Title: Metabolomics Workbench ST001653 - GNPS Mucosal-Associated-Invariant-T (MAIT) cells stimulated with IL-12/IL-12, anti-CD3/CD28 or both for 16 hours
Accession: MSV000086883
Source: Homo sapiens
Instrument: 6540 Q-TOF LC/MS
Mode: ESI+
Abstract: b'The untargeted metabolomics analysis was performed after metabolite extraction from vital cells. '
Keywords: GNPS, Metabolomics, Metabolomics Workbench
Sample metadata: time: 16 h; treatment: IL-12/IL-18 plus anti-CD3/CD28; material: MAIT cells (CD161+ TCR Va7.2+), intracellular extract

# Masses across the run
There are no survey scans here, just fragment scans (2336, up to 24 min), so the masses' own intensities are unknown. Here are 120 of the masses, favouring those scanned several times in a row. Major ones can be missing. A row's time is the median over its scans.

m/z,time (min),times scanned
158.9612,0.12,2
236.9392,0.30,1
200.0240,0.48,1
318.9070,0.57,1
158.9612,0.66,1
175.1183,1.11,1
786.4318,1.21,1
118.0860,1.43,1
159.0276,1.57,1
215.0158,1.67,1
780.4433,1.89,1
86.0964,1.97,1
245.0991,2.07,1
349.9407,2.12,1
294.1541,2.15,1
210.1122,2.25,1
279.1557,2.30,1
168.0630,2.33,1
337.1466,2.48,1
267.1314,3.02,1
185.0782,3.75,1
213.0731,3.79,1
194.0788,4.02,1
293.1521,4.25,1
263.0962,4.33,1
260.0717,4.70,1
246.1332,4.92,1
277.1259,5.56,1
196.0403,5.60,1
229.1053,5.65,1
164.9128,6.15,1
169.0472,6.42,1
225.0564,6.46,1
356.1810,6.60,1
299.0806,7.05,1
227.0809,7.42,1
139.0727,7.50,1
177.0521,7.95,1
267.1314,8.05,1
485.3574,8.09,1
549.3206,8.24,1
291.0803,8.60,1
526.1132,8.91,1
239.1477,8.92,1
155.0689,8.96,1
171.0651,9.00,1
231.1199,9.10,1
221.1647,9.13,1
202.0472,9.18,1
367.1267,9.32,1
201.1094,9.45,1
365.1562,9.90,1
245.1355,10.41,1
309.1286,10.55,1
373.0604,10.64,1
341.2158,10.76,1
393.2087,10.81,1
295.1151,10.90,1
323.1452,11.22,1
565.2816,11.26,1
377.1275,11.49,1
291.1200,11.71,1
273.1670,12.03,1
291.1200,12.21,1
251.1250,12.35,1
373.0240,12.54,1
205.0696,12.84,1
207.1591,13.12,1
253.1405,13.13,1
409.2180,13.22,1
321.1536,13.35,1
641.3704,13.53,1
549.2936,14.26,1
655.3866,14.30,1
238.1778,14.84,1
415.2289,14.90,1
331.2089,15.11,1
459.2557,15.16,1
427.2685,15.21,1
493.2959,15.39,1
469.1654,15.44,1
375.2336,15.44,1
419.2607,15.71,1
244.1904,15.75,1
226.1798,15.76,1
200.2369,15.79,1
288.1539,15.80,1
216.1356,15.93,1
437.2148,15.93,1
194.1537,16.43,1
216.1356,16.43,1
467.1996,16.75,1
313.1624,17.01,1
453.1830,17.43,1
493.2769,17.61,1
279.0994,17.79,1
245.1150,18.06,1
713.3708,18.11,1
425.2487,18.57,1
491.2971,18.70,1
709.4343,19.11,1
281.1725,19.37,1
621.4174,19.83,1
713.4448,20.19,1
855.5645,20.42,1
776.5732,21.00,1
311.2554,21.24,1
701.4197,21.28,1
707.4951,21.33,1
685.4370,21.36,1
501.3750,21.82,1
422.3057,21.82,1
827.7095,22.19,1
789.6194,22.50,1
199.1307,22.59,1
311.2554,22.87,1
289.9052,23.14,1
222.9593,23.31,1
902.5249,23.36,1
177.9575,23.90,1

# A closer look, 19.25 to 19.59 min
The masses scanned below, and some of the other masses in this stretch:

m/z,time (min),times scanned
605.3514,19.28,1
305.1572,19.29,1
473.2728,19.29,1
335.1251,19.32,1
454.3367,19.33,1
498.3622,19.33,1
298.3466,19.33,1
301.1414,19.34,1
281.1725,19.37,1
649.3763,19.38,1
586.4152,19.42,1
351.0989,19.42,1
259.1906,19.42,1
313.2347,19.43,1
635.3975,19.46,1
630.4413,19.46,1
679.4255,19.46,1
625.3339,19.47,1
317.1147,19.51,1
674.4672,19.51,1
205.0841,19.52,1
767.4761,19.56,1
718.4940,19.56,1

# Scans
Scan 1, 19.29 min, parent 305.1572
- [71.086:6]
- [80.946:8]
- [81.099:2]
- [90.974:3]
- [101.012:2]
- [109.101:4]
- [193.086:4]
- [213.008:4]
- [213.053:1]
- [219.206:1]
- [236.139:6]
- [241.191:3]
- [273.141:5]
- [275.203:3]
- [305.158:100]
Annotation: Small ions: 109.101 C8H13+, 71.086 C5H11+.

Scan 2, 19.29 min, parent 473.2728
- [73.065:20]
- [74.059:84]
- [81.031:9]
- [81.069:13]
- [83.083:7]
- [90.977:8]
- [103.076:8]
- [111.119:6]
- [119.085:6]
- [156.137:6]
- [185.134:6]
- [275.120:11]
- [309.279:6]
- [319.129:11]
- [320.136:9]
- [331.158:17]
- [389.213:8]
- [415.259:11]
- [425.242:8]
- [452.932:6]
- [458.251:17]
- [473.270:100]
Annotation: Small ions: 119.085 C9H11+, 103.076 C5H11O2+, 81.069 C6H9+, 74.059 C3H8NO+, 73.065 C4H9O+.

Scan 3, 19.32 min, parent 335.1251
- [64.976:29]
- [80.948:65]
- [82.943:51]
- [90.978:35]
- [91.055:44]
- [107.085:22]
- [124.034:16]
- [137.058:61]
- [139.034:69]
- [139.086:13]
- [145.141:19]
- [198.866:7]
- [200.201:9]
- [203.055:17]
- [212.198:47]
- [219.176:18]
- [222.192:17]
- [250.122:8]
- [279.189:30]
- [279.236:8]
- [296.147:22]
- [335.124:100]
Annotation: Tentative composition C19H20NaO4+. This scan alone may not settle the call. Much of the strong signal is not assigned to this ion.

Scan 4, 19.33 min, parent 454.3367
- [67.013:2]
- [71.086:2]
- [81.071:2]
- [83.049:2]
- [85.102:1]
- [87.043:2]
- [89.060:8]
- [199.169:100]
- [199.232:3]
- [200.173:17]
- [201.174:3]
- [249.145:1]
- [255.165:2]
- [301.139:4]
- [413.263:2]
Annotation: Likely CCCCCCCCCC(=O)OCCOCCOCCOCCOCCOCCO (C22H44O8, [M+NH4]+). Likely class: Fatty Acyls.
Chance of each structure for C22H44O8 [M+NH4]+: CCCCCCCCCC(=O)OCCOCCOCCOCCOCCOCCO 0.75; something else 0.25
Fragment ions: 89.060 C4H9O2+; 199.169 C12H23O2+

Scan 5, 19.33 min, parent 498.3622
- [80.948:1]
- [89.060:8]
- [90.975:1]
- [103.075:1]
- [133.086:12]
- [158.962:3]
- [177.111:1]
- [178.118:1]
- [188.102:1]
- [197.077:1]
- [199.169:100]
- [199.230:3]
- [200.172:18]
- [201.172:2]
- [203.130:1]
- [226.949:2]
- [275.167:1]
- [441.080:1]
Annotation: Likely CCCCCCCCCC(=O)OCCOCCOCCOCCOCCOCCOCCO (C24H48O9, [M+NH4]+). Likely class: Fatty Acyls.
Chance of each structure for C24H48O9 [M+NH4]+: CCCCCCCCCC(=O)OCCOCCOCCOCCOCCOCCOCCO 0.71; something else 0.29
Fragment ions: 89.060 C4H9O2+; 133.086 C6H13O3+; 199.169 C12H23O2+

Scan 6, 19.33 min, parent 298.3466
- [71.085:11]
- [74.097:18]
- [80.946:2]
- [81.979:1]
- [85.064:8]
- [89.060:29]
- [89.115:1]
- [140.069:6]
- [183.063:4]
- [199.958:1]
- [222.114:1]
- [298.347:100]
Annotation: Composition C20H44N+; not identified further.

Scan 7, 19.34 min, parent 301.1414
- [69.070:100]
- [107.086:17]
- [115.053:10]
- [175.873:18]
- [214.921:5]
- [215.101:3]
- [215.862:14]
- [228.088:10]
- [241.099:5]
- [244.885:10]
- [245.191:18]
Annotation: Tentatively Dibutyl phthalate, CCCCOC(=O)c1ccccc1C(=O)OCCCC or a related isomer (C16H22O4, [M+Na]+). Likely class: Benzene and substituted derivatives. This ion alone may not settle the call.
Fragment ions: 69.070 C5H9+; 107.086 C8H11+ (loss of C8H11NaO4)

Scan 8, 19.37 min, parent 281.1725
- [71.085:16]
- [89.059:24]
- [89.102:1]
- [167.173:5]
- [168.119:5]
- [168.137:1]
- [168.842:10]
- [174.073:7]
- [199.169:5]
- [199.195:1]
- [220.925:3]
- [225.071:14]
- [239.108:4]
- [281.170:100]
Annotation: Composition C14H26NaO4+; not identified further. This ion alone may not settle the call.

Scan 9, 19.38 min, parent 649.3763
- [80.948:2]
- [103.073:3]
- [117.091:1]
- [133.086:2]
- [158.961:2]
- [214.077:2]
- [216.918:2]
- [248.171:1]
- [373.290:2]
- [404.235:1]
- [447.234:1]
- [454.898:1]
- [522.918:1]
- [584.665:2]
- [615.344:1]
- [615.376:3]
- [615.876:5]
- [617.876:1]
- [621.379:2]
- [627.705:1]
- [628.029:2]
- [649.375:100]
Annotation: Neutral losses: CO to 621.379. Small ions: 133.086 C6H13O3+, 117.091 C6H13O2+. Commonly read as 133.086 (polyethylene glycol unit), though other structures fit.

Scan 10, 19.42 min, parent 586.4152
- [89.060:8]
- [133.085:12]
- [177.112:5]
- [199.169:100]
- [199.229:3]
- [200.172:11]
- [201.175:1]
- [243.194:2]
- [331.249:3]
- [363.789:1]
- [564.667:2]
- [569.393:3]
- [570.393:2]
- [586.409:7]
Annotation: Likely CCCCCCCCCC(=O)OCCOCCOCCOCCOCCOCCOCCOCCOCCO (C28H56O11, [M+NH4]+). Likely class: Fatty Acyls.
Chance of each structure for C28H56O11 [M+NH4]+: CCCCCCCCCC(=O)OCCOCCOCCOCCOCCOCCOCCOCCOCCO 0.71; something else 0.29
Fragment ions: 89.060 C4H9O2+; 133.085 C6H13O3+; 177.112 C8H17O4+; 199.169 C12H23O2+

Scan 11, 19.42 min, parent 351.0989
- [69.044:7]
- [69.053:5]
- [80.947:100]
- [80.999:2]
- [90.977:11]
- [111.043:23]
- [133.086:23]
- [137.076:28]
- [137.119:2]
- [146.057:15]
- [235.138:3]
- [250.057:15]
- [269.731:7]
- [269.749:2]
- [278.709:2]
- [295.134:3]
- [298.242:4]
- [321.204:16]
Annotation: Small ions: 133.086 C6H13O3+, 69.044 C3H5N2+. Commonly read as 133.086 (polyethylene glycol unit), though other structures fit.

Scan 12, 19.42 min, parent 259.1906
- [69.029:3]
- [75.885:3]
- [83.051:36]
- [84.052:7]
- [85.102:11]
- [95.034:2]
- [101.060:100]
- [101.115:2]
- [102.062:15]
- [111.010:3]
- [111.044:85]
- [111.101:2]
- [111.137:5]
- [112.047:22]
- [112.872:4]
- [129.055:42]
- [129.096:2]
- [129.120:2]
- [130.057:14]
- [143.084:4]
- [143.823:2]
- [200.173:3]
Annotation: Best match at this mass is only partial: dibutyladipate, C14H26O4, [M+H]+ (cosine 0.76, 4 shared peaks). Formula candidates: C14H27O4+ 0.58. If right, neutral C14H26O4, [M+H]+. Assuming C14H27O4+: fragments: 129.055 C6H9O3+, 111.044 C6H7O2+, 101.060 C5H9O2+, 85.102 C6H13+.

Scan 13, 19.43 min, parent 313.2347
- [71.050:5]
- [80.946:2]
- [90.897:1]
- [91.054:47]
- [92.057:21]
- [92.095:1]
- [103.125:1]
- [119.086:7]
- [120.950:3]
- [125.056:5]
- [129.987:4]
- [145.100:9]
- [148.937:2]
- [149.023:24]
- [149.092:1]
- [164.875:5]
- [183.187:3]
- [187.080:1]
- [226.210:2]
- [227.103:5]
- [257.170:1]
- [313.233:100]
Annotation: Small ions: 91.054 C7H7+, 71.050 C4H7O+. Commonly read as 91.054 (benzyl or tropylium), though other structures fit.

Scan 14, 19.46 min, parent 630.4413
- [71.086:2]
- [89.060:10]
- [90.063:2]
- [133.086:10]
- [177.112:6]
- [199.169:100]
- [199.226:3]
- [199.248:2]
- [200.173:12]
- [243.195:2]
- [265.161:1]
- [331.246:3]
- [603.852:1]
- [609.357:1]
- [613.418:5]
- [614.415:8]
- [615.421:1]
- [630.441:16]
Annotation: Likely CCCCCCCCCC(=O)OCCOCCOCCOCCOCCOCCOCCOCCOCCOCCO (C30H60O12, [M+NH4]+). Likely class: Fatty Acyls.
Chance of each structure for C30H60O12 [M+NH4]+: CCCCCCCCCC(=O)OCCOCCOCCOCCOCCOCCOCCOCCOCCOCCO 0.74; something else 0.26
Fragment ions: 89.060 C4H9O2+; 133.086 C6H13O3+; 177.112 C8H17O4+; 199.169 C12H23O2+; 613.418 C30H61O12+ (loss of NH3); 630.441 C30H64NO12+ precursor

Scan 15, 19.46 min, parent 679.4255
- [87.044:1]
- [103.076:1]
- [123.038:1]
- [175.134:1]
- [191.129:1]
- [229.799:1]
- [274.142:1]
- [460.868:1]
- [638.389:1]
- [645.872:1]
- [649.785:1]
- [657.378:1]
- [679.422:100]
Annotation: Tentative composition C32H64NaO13+. This ion alone may not settle the call.

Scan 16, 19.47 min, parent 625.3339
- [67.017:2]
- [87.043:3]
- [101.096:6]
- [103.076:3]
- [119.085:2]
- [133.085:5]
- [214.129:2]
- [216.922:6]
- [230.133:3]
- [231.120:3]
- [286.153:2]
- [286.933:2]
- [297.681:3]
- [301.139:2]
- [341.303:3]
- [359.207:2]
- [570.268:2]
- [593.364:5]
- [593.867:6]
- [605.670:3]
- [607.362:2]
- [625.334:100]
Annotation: Small ions: 119.085 C9H11+.

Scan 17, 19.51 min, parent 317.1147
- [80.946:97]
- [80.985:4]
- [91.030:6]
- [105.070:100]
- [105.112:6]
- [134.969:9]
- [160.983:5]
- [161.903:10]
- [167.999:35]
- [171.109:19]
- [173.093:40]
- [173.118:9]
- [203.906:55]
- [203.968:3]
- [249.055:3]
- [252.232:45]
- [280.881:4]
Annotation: Small ions: 173.118 C9H17O3+, 105.070 C8H9+.

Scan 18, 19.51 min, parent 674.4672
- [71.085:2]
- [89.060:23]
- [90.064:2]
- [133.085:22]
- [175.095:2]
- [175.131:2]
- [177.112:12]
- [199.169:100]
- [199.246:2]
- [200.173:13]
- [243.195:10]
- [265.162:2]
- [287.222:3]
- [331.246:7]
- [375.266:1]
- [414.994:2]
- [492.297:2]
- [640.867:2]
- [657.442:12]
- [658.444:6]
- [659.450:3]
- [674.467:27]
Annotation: Likely CCCCCCCCCC(=O)OCCOCCOCCOCCOCCOCCOCCOCCOCCOCCOCCO (C32H64O13, [M+NH4]+). Likely class: Fatty Acyls.
Chance of each structure for C32H64O13 [M+NH4]+: CCCCCCCCCC(=O)OCCOCCOCCOCCOCCOCCOCCOCCOCCOCCOCCO 0.75; something else 0.25
Fragment ions: 89.060 C4H9O2+; 133.085 C6H13O3+; 177.112 C8H17O4+; 199.169 C12H23O2+; 243.195 C14H27O3+; 657.442 C32H65O13+ (loss of NH3); 674.467 C32H68NO13+ precursor

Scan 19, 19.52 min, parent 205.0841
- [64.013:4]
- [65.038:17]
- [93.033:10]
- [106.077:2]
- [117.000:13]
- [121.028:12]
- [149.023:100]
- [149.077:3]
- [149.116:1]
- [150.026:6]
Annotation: Tentatively Monobutyl phthalate, CCCCOC(=O)c1ccccc1C(=O)O (C12H14O4, [M+H-H2O]+). Likely class: Benzene and substituted derivatives.
Chance of each structure for C12H14O4 [M+H-H2O]+: Monobutyl phthalate, CCCCOC(=O)c1ccccc1C(=O)O 0.68; something else 0.32
Fragment ions: 65.038 C5H5+ (loss of C7H8O3); 93.033 C6H5O+ (loss of C6H8O2); 121.028 C7H5O2+ (loss of C5H8O); 149.023 C8H5O3+ (loss of C4H8)

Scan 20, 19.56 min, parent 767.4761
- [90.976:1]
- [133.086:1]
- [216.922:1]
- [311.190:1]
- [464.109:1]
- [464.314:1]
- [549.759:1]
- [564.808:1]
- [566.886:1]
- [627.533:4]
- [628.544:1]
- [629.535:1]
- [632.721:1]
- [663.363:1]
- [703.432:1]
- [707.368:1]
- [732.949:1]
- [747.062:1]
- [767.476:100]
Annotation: Tentative composition C36H72NaO15+. This ion alone may not settle the call.

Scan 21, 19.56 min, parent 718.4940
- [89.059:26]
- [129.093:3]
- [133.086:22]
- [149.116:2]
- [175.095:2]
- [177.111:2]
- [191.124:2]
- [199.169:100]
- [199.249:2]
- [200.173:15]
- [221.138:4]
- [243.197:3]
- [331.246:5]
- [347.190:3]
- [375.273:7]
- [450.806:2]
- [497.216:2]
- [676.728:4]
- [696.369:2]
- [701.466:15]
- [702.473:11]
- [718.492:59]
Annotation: Tentatively CCCCCCCCCC(=O)OCCOCCOCCOCCOCCOCCOCCOCCOCCOCCOCCOCCO (C34H68O14, [M+NH4]+). Likely class: Fatty Acyls.
Chance of each structure for C34H68O14 [M+NH4]+: CCCCCCCCCC(=O)OCCOCCOCCOCCOCCOCCOCCOCCOCCOCCOCCOCCO 0.60; something else 0.40
Fragment ions: 89.059 C4H9O2+; 133.086 C6H13O3+; 199.169 C12H23O2+; 221.138 C10H21O5+; 331.246 C18H35O5+; 375.273 C20H39O6+; 701.466 C34H69O14+ (loss of NH3); 718.492 C34H72NO14+ precursor

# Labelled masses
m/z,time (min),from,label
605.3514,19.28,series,"probably an ethoxylated polymer, one of a series with steps of C2H4O"
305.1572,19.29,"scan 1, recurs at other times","no label (perhaps background, or a peak's tail)"
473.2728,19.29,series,"probably an ethoxylated polymer, one of a series with steps of C2H4O"
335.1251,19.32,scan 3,tentatively C19H20NaO4+ (the spectrum may be mixed)
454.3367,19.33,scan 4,"likely CCCCCCCCCC(=O)OCCOCCOCCOCCOCCOCCO, C22H44O8 [M+NH4]+, usually a lab contaminant"
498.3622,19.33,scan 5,"likely CCCCCCCCCC(=O)OCCOCCOCCOCCOCCOCCOCCO, C24H48O9 [M+NH4]+, usually a lab contaminant"
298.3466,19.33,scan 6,probably C20H44N+
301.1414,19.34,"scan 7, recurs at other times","tentatively Dibutyl phthalate or an isomer, C16H22O4 [M+Na]+, usually a lab contaminant (perhaps background, or a peak's tail)"
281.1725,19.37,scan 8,probably C14H26NaO4+
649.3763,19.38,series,"probably an ethoxylated polymer, one of a series with steps of C2H4O"
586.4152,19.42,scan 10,"likely CCCCCCCCCC(=O)OCCOCCOCCOCCOCCOCCOCCOCCOCCO, C28H56O11 [M+NH4]+, usually a lab contaminant"
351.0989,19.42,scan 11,no label
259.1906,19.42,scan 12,no label
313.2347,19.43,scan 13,no label
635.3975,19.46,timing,"probably [M+Na]+ of the molecule that gives 630.4413 (C30H60O12), usually a lab contaminant"
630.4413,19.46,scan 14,"likely CCCCCCCCCC(=O)OCCOCCOCCOCCOCCOCCOCCOCCOCCOCCO, C30H60O12 [M+NH4]+, usually a lab contaminant"
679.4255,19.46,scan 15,tentatively C32H64NaO13+
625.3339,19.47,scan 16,no label
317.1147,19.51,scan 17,no label
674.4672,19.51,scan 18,"likely CCCCCCCCCC(=O)OCCOCCOCCOCCOCCOCCOCCOCCOCCOCCOCCO, C32H64O13 [M+NH4]+, usually a lab contaminant"
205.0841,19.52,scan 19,"tentatively Monobutyl phthalate, C12H14O4 [M+H-H2O]+, usually a lab contaminant"
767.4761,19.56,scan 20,tentatively C36H72NaO15+
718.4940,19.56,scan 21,"tentatively CCCCCCCCCC(=O)OCCOCCOCCOCCOCCOCCOCCOCCOCCOCCOCCOCCO, C34H68O14 [M+NH4]+, usually a lab contaminant"

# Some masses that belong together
- At 19.46 min, 2 masses probably come from one molecule, likely CCCCCCCCCC(=O)OCCOCCOCCOCCOCCOCCOCCOCCOCCOCCO (C30H60O12), usually a lab contaminant: 630.4413 [M+NH4]+ and 635.3975 [M+Na]+.